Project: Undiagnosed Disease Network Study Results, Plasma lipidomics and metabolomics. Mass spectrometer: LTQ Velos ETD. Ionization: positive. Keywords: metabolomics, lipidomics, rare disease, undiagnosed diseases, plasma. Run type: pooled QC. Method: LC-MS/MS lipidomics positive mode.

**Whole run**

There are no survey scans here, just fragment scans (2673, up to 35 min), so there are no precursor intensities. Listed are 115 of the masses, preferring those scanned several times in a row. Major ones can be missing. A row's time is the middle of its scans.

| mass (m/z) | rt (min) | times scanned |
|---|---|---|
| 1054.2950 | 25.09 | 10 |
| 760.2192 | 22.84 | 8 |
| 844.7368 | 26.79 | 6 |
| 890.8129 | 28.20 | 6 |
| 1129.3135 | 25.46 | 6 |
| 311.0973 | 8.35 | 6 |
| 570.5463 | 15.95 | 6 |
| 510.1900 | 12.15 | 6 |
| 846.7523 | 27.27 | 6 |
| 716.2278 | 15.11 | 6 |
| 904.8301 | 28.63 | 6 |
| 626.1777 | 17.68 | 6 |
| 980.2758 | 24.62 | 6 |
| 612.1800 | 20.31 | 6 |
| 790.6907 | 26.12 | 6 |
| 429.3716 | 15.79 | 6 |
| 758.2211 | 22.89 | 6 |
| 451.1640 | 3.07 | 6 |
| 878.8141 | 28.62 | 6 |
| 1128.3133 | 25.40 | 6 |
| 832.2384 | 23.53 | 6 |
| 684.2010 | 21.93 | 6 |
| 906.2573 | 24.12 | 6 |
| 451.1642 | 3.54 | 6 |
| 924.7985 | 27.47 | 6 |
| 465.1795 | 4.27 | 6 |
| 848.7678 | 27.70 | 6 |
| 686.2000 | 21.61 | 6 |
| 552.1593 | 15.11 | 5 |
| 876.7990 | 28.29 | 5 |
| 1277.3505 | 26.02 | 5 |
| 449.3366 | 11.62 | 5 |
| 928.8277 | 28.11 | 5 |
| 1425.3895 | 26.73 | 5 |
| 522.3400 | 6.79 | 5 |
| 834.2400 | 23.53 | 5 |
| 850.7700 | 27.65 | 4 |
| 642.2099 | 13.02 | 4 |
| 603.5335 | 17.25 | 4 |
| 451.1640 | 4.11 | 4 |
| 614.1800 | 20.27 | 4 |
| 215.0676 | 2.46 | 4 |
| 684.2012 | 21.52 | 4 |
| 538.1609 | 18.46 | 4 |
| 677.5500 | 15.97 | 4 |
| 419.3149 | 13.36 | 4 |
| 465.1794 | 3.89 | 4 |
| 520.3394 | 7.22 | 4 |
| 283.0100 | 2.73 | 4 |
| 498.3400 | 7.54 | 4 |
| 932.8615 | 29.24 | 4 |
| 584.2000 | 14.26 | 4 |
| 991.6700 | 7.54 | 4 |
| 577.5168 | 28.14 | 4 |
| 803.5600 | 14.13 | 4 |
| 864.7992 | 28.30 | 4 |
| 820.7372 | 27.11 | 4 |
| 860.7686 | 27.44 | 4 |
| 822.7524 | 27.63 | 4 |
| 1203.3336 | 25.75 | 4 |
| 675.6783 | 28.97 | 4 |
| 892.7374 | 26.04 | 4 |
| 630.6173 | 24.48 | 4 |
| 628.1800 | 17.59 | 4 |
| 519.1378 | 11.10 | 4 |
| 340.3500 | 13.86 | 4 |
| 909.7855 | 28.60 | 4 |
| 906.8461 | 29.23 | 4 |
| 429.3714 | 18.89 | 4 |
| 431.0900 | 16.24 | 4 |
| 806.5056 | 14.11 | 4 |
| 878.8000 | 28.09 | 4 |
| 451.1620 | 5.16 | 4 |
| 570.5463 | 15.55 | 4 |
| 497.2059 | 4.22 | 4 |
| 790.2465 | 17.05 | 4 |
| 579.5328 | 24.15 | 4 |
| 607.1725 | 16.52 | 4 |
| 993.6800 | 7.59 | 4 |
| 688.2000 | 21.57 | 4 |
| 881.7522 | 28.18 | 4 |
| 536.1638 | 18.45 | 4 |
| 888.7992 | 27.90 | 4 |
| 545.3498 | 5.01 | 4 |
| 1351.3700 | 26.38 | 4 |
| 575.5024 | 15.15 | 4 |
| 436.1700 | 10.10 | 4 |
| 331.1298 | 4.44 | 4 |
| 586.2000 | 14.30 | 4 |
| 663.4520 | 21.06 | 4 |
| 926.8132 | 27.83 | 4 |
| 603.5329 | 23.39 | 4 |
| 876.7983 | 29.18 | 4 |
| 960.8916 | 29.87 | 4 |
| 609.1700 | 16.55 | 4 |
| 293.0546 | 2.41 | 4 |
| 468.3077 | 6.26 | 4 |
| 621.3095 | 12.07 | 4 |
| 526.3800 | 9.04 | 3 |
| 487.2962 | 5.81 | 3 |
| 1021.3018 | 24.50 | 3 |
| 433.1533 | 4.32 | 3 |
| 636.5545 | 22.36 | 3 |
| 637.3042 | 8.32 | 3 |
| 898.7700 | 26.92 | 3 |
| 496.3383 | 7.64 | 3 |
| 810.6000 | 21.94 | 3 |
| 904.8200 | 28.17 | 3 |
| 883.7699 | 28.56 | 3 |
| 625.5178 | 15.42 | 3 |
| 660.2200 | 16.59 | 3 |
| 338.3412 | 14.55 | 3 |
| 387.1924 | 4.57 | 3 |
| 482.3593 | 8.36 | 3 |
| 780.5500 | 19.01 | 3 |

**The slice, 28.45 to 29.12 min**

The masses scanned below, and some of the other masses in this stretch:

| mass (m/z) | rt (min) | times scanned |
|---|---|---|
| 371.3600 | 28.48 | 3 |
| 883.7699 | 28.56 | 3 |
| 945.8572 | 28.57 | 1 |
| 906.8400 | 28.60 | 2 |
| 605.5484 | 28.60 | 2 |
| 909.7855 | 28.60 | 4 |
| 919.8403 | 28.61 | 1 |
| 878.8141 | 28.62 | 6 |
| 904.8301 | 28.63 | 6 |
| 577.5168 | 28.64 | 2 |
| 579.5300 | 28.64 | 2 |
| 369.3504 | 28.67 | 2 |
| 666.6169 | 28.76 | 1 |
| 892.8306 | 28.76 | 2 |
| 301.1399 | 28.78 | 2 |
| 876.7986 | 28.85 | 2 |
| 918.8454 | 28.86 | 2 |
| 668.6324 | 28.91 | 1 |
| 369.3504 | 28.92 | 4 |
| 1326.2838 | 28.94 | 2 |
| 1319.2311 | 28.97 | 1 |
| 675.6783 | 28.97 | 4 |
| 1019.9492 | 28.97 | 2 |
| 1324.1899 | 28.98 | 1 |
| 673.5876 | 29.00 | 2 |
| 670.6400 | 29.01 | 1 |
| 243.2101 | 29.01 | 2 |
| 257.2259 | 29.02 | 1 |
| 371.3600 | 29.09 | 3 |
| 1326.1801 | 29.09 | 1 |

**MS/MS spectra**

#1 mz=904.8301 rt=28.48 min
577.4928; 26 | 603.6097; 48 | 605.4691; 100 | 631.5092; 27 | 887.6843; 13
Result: Tentative composition C57H110NO6+. A better scan would help confirm this. Some main peaks are unassigned, so the spectrum may be mixed.

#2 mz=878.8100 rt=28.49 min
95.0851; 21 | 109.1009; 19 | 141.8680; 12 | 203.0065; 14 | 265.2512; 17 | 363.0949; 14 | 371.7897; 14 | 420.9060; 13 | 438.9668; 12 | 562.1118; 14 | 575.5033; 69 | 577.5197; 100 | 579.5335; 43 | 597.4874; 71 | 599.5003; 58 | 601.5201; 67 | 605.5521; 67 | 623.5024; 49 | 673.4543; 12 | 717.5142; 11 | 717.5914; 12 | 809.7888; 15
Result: Ion C55H108NO6+, likely [M+NH4]+ of C55H104O6; structure open. Some main peaks are unassigned, so the spectrum may be mixed.

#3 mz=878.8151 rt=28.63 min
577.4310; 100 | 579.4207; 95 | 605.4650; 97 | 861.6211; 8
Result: Tentative composition C55H108NO6+. Some main peaks are unassigned, so the spectrum may be mixed.

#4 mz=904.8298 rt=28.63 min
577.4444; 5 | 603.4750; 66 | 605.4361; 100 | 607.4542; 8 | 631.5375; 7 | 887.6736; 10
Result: Ion formula C57H110NO6+; adduct and structure open. A better scan would help confirm this. Some main peaks are unassigned, so the spectrum may be mixed.

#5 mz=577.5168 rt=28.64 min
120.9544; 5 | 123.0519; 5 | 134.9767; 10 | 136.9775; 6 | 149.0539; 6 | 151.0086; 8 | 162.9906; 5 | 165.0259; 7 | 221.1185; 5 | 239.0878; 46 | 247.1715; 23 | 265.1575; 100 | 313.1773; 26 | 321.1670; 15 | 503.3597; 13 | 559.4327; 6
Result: Ion formula C37H69O4+; adduct and structure open. A better scan would help confirm this.

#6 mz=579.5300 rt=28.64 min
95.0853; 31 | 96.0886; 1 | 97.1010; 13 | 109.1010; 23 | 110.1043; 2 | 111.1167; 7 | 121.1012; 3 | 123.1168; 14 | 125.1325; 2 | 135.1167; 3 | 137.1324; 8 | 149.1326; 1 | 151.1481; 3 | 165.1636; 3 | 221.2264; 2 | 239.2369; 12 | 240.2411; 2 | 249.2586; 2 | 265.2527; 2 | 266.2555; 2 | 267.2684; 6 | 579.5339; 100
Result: Tentative composition C37H71O4+.
Annotated peaks:
- 579.5339 precursor
- 267.2684 C18H35O+
- 265.2527 C18H33O+
- 239.2369 C16H31O+
- 221.2264 C16H29+
- 165.1636 C12H21+
- 151.1481 C11H19+
- 149.1326 C11H17+
- 137.1324 C10H17+
- 135.1167 C10H15+
- 125.1325 C9H17+
- 123.1168 C9H15+
- 121.1012 C9H13+
- 111.1167 C8H15+
- 109.1010 C8H13+
- 97.1010 C7H13+
- 95.0853 C7H11+

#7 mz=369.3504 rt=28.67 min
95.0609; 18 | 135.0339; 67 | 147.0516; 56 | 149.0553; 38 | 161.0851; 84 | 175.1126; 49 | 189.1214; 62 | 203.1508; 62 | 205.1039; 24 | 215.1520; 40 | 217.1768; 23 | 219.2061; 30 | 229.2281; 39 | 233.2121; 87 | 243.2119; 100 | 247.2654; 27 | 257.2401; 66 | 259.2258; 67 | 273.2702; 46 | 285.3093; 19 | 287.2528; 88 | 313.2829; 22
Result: Tentative composition C27H45+. A better scan would help confirm this. Some main peaks are unassigned, so the spectrum may be mixed.

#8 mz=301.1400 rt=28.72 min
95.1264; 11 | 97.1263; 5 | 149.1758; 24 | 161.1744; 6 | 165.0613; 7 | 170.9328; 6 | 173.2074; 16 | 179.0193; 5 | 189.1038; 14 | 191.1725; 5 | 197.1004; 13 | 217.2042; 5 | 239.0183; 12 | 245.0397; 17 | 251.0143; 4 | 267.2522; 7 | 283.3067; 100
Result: Tentative composition C16H22NaO4+. A better scan would help confirm this.

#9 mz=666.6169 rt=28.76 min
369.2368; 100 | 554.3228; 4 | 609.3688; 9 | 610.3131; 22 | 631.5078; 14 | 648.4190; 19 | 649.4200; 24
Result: Tentative composition C45H80NO2+. A better scan would help confirm this. Some main peaks are unassigned, so the spectrum may be mixed.

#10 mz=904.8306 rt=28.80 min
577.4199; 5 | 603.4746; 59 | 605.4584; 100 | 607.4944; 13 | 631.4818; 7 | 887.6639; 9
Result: Ion formula C57H110NO6+; adduct and structure open. A better scan would help confirm this. Some main peaks are unassigned, so the spectrum may be mixed.

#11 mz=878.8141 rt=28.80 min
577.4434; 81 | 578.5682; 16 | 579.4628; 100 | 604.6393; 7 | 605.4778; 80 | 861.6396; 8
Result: Ion formula C55H108NO6+; adduct and structure open. A better scan would help confirm this. Some main peaks are unassigned, so the spectrum may be mixed.

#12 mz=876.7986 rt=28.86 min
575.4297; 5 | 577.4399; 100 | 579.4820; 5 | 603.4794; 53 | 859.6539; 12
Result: Ion formula C55H106NO6+; adduct and structure open. A better scan would help confirm this. Some main peaks are unassigned, so the spectrum may be mixed.

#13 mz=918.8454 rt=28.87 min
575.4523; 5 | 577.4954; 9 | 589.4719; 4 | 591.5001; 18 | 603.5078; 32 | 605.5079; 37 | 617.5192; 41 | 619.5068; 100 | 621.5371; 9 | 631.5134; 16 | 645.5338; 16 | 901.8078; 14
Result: Ion formula C58H112NO6+; adduct and structure open. A better scan would help confirm this. Some main peaks are unassigned, so the spectrum may be mixed.

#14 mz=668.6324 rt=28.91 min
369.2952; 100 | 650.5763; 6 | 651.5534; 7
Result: Ion formula C45H82NO2+; adduct and structure open. A better scan would help confirm this. Some main peaks are unassigned, so the spectrum may be mixed.

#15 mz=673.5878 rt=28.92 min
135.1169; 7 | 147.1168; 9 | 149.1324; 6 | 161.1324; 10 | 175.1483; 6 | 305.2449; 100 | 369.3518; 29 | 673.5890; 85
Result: Ion C45H78NaO2+, likely [M+Na]+ of C45H78O2; structure open. Likely class: Steroids and steroid derivatives.
Annotated peaks:
- 673.5890 precursor
- 369.3518 C27H45+
- 305.2449 C18H34NaO2+
- 175.1483 C13H19+
- 161.1324 C12H17+
- 149.1324 C11H17+
- 147.1168 C11H15+
- 135.1169 C10H15+

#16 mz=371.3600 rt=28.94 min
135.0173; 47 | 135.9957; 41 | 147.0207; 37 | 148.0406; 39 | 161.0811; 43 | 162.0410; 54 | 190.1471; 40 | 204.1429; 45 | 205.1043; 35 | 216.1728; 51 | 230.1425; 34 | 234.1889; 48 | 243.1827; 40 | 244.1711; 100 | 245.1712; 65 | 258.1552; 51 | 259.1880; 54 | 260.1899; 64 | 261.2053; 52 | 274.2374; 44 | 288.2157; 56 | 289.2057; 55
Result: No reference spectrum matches. No confident formula. Low-mass fragments fit 162.0410 C6H4N5O+, 161.0811 C7H13O4+.

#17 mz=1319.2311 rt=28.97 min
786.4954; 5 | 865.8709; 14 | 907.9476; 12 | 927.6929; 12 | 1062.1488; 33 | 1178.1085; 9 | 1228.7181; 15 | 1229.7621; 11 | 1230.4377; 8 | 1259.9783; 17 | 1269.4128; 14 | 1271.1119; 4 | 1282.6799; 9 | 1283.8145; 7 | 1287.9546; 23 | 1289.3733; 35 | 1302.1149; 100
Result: Ion formula C90H160NO4+; adduct and structure open. This ion alone may not settle the call. Some main peaks are unassigned, so the spectrum may be mixed.

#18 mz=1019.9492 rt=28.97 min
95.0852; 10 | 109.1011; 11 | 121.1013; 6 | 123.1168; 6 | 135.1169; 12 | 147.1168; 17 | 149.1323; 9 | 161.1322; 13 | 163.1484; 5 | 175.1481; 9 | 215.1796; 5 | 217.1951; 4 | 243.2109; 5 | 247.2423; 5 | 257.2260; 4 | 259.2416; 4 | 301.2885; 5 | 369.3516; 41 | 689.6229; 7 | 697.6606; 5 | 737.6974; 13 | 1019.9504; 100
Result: Ion C72H123O2+, likely [M+H]+ of C72H122O2; structure open. A better scan would help confirm this.
Annotated peaks:
- 1019.9504 precursor
- 737.6974 C54H89+
- 689.6229 C48H81O2+
- 369.3516 C27H45+
- 301.2885 C22H37+
- 259.2416 C19H31+
- 257.2260 C19H29+
- 247.2423 C18H31+
- 243.2109 C18H27+
- 217.1951 C16H25+
- 215.1796 C16H23+
- 175.1481 C13H19+
- 163.1484 C12H19+
- 161.1322 C12H17+
- 149.1323 C11H17+
- 147.1168 C11H15+
- 135.1169 C10H15+
- 123.1168 C9H15+
- 121.1013 C9H13+
- 109.1011 C8H13+
- 95.0852 C7H11+
Structure candidates for C72H122O2 [M+H]+, most likely first:
- CC(C)CCCC(C)C1CCC2C3CC=C4CC(CCCCCCCCC=CCCCCCCCC(=O)OC5CCC6(C)C(=CCC7C6CCC6(C)C(C(C)CCCC(C)C)CCC76)C5)CCC4(C)C3CCC12C, p=25%
- something else, p=75%

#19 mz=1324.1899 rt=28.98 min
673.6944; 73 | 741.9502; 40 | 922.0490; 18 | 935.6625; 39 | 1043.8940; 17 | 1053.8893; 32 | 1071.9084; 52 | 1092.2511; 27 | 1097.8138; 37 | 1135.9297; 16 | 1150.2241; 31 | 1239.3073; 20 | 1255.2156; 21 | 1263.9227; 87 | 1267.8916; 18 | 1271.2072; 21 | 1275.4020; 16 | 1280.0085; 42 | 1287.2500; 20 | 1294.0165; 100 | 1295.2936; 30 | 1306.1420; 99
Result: Tentative composition C90H156NaO4+. This ion alone may not settle the call.

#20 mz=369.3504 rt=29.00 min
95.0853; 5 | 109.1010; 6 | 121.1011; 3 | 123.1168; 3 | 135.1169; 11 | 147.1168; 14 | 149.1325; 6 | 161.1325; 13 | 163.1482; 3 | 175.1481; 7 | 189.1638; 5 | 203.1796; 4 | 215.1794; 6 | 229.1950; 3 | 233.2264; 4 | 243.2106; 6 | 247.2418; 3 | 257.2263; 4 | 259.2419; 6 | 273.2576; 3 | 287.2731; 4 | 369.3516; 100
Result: Ion formula C27H45+; adduct and structure open. Likely class: Steroids and steroid derivatives.
Annotated peaks:
- 369.3516 precursor
- 287.2731 C21H35+
- 273.2576 C20H33+
- 259.2419 C19H31+
- 257.2263 C19H29+
- 247.2418 C18H31+
- 243.2106 C18H27+
- 233.2264 C17H29+
- 229.1950 C17H25+
- 215.1794 C16H23+
- 203.1796 C15H23+
- 189.1638 C14H21+
- 175.1481 C13H19+
- 163.1482 C12H19+
- 161.1325 C12H17+
- 149.1325 C11H17+
- 147.1168 C11H15+
- 135.1169 C10H15+
- 123.1168 C9H15+
- 121.1011 C9H13+
- 109.1010 C8H13+
- 95.0853 C7H11+

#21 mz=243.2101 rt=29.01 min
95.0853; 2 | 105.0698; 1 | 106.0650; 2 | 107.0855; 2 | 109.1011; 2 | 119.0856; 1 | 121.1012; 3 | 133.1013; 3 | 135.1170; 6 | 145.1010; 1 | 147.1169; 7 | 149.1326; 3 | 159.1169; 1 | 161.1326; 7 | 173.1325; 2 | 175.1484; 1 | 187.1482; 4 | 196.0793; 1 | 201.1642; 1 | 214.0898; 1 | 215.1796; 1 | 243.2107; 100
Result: Ion formula C18H27+; adduct and structure open.
Annotated peaks:
- 243.2107 precursor
- 215.1796 C16H23+
- 201.1642 C15H21+
- 187.1482 C14H19+
- 175.1484 C13H19+
- 173.1325 C13H17+
- 161.1326 C12H17+
- 159.1169 C12H15+
- 149.1326 C11H17+
- 147.1169 C11H15+
- 145.1010 C11H13+
- 135.1170 C10H15+
- 133.1013 C10H13+
- 121.1012 C9H13+
- 119.0856 C9H11+
- 109.1011 C8H13+
- 107.0855 C8H11+
- 105.0698 C8H9+
- 95.0853 C7H11+

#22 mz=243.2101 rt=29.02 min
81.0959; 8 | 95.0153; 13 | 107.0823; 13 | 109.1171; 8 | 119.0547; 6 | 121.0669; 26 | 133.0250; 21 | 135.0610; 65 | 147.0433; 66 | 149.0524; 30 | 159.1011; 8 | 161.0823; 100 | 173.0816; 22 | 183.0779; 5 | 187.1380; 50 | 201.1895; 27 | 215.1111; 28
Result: Ion formula C18H27+; adduct and structure open. A better scan would help confirm this. Some main peaks are unassigned, so the spectrum may be mixed.

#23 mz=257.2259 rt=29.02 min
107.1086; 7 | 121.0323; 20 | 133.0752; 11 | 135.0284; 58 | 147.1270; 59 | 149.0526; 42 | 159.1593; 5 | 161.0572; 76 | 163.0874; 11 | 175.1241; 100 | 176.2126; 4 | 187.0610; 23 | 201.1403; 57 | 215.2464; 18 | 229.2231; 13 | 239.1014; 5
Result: Ion formula C19H29+; adduct and structure open. A better scan would help confirm this. Some main peaks are unassigned, so the spectrum may be mixed.

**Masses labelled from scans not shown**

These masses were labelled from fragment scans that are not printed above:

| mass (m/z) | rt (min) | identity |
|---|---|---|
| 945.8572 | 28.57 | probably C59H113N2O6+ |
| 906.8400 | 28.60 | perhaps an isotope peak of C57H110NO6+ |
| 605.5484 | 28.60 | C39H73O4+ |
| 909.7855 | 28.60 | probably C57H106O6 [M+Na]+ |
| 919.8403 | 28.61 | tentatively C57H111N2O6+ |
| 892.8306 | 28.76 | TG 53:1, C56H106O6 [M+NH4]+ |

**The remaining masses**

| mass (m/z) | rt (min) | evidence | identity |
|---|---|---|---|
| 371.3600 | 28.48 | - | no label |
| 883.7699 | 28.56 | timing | probably [M+Na]+ of the molecule that gives 878.8141 (C55H104O6) |
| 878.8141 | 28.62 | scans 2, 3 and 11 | probably C55H104O6 [M+NH4]+ (the spectrum may be mixed) |
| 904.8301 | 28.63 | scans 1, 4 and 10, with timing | probably [M+NH4]+ of the molecule that gives 909.7855 (C57H106O6) |
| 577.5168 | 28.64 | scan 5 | probably C37H69O4+ |
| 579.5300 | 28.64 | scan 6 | tentatively C37H71O4+ |
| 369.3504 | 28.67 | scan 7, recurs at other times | tentatively C27H45+ (the spectrum may be mixed) (perhaps background, or a peak's tail) |
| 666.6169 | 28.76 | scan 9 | tentatively C45H80NO2+ (the spectrum may be mixed) |
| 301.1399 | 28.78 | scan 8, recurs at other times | tentatively C16H22NaO4+ (perhaps background, or a peak's tail) |
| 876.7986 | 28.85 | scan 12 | probably C55H106NO6+ (the spectrum may be mixed) |
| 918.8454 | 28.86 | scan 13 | probably C58H112NO6+ (the spectrum may be mixed) |
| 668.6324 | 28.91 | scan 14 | probably C45H82NO2+ (the spectrum may be mixed) |
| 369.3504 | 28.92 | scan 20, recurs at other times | C27H45+ (perhaps background, or a peak's tail) |
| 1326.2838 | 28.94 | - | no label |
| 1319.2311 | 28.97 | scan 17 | probably C90H160NO4+ (the spectrum may be mixed) |
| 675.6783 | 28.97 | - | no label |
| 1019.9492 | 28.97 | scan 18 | probably C72H122O2 [M+H]+ |
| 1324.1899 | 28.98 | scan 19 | tentatively C90H156NaO4+ |
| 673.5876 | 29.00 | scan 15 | probably C45H78O2 [M+Na]+ |
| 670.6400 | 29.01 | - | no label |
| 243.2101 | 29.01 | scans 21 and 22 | C18H27+ |
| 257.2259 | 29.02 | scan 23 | probably C19H29+ (the spectrum may be mixed) |
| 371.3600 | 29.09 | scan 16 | no label |
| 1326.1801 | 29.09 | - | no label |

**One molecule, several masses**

- At 28.60 min, 2 masses probably come from one molecule, C57H106O6: 909.7855 [M+Na]+ and 904.8301 [M+NH4]+.
- At 28.62 min, 2 masses probably come from one molecule, C55H104O6: 878.8141 [M+NH4]+ and 883.7699 [M+Na]+.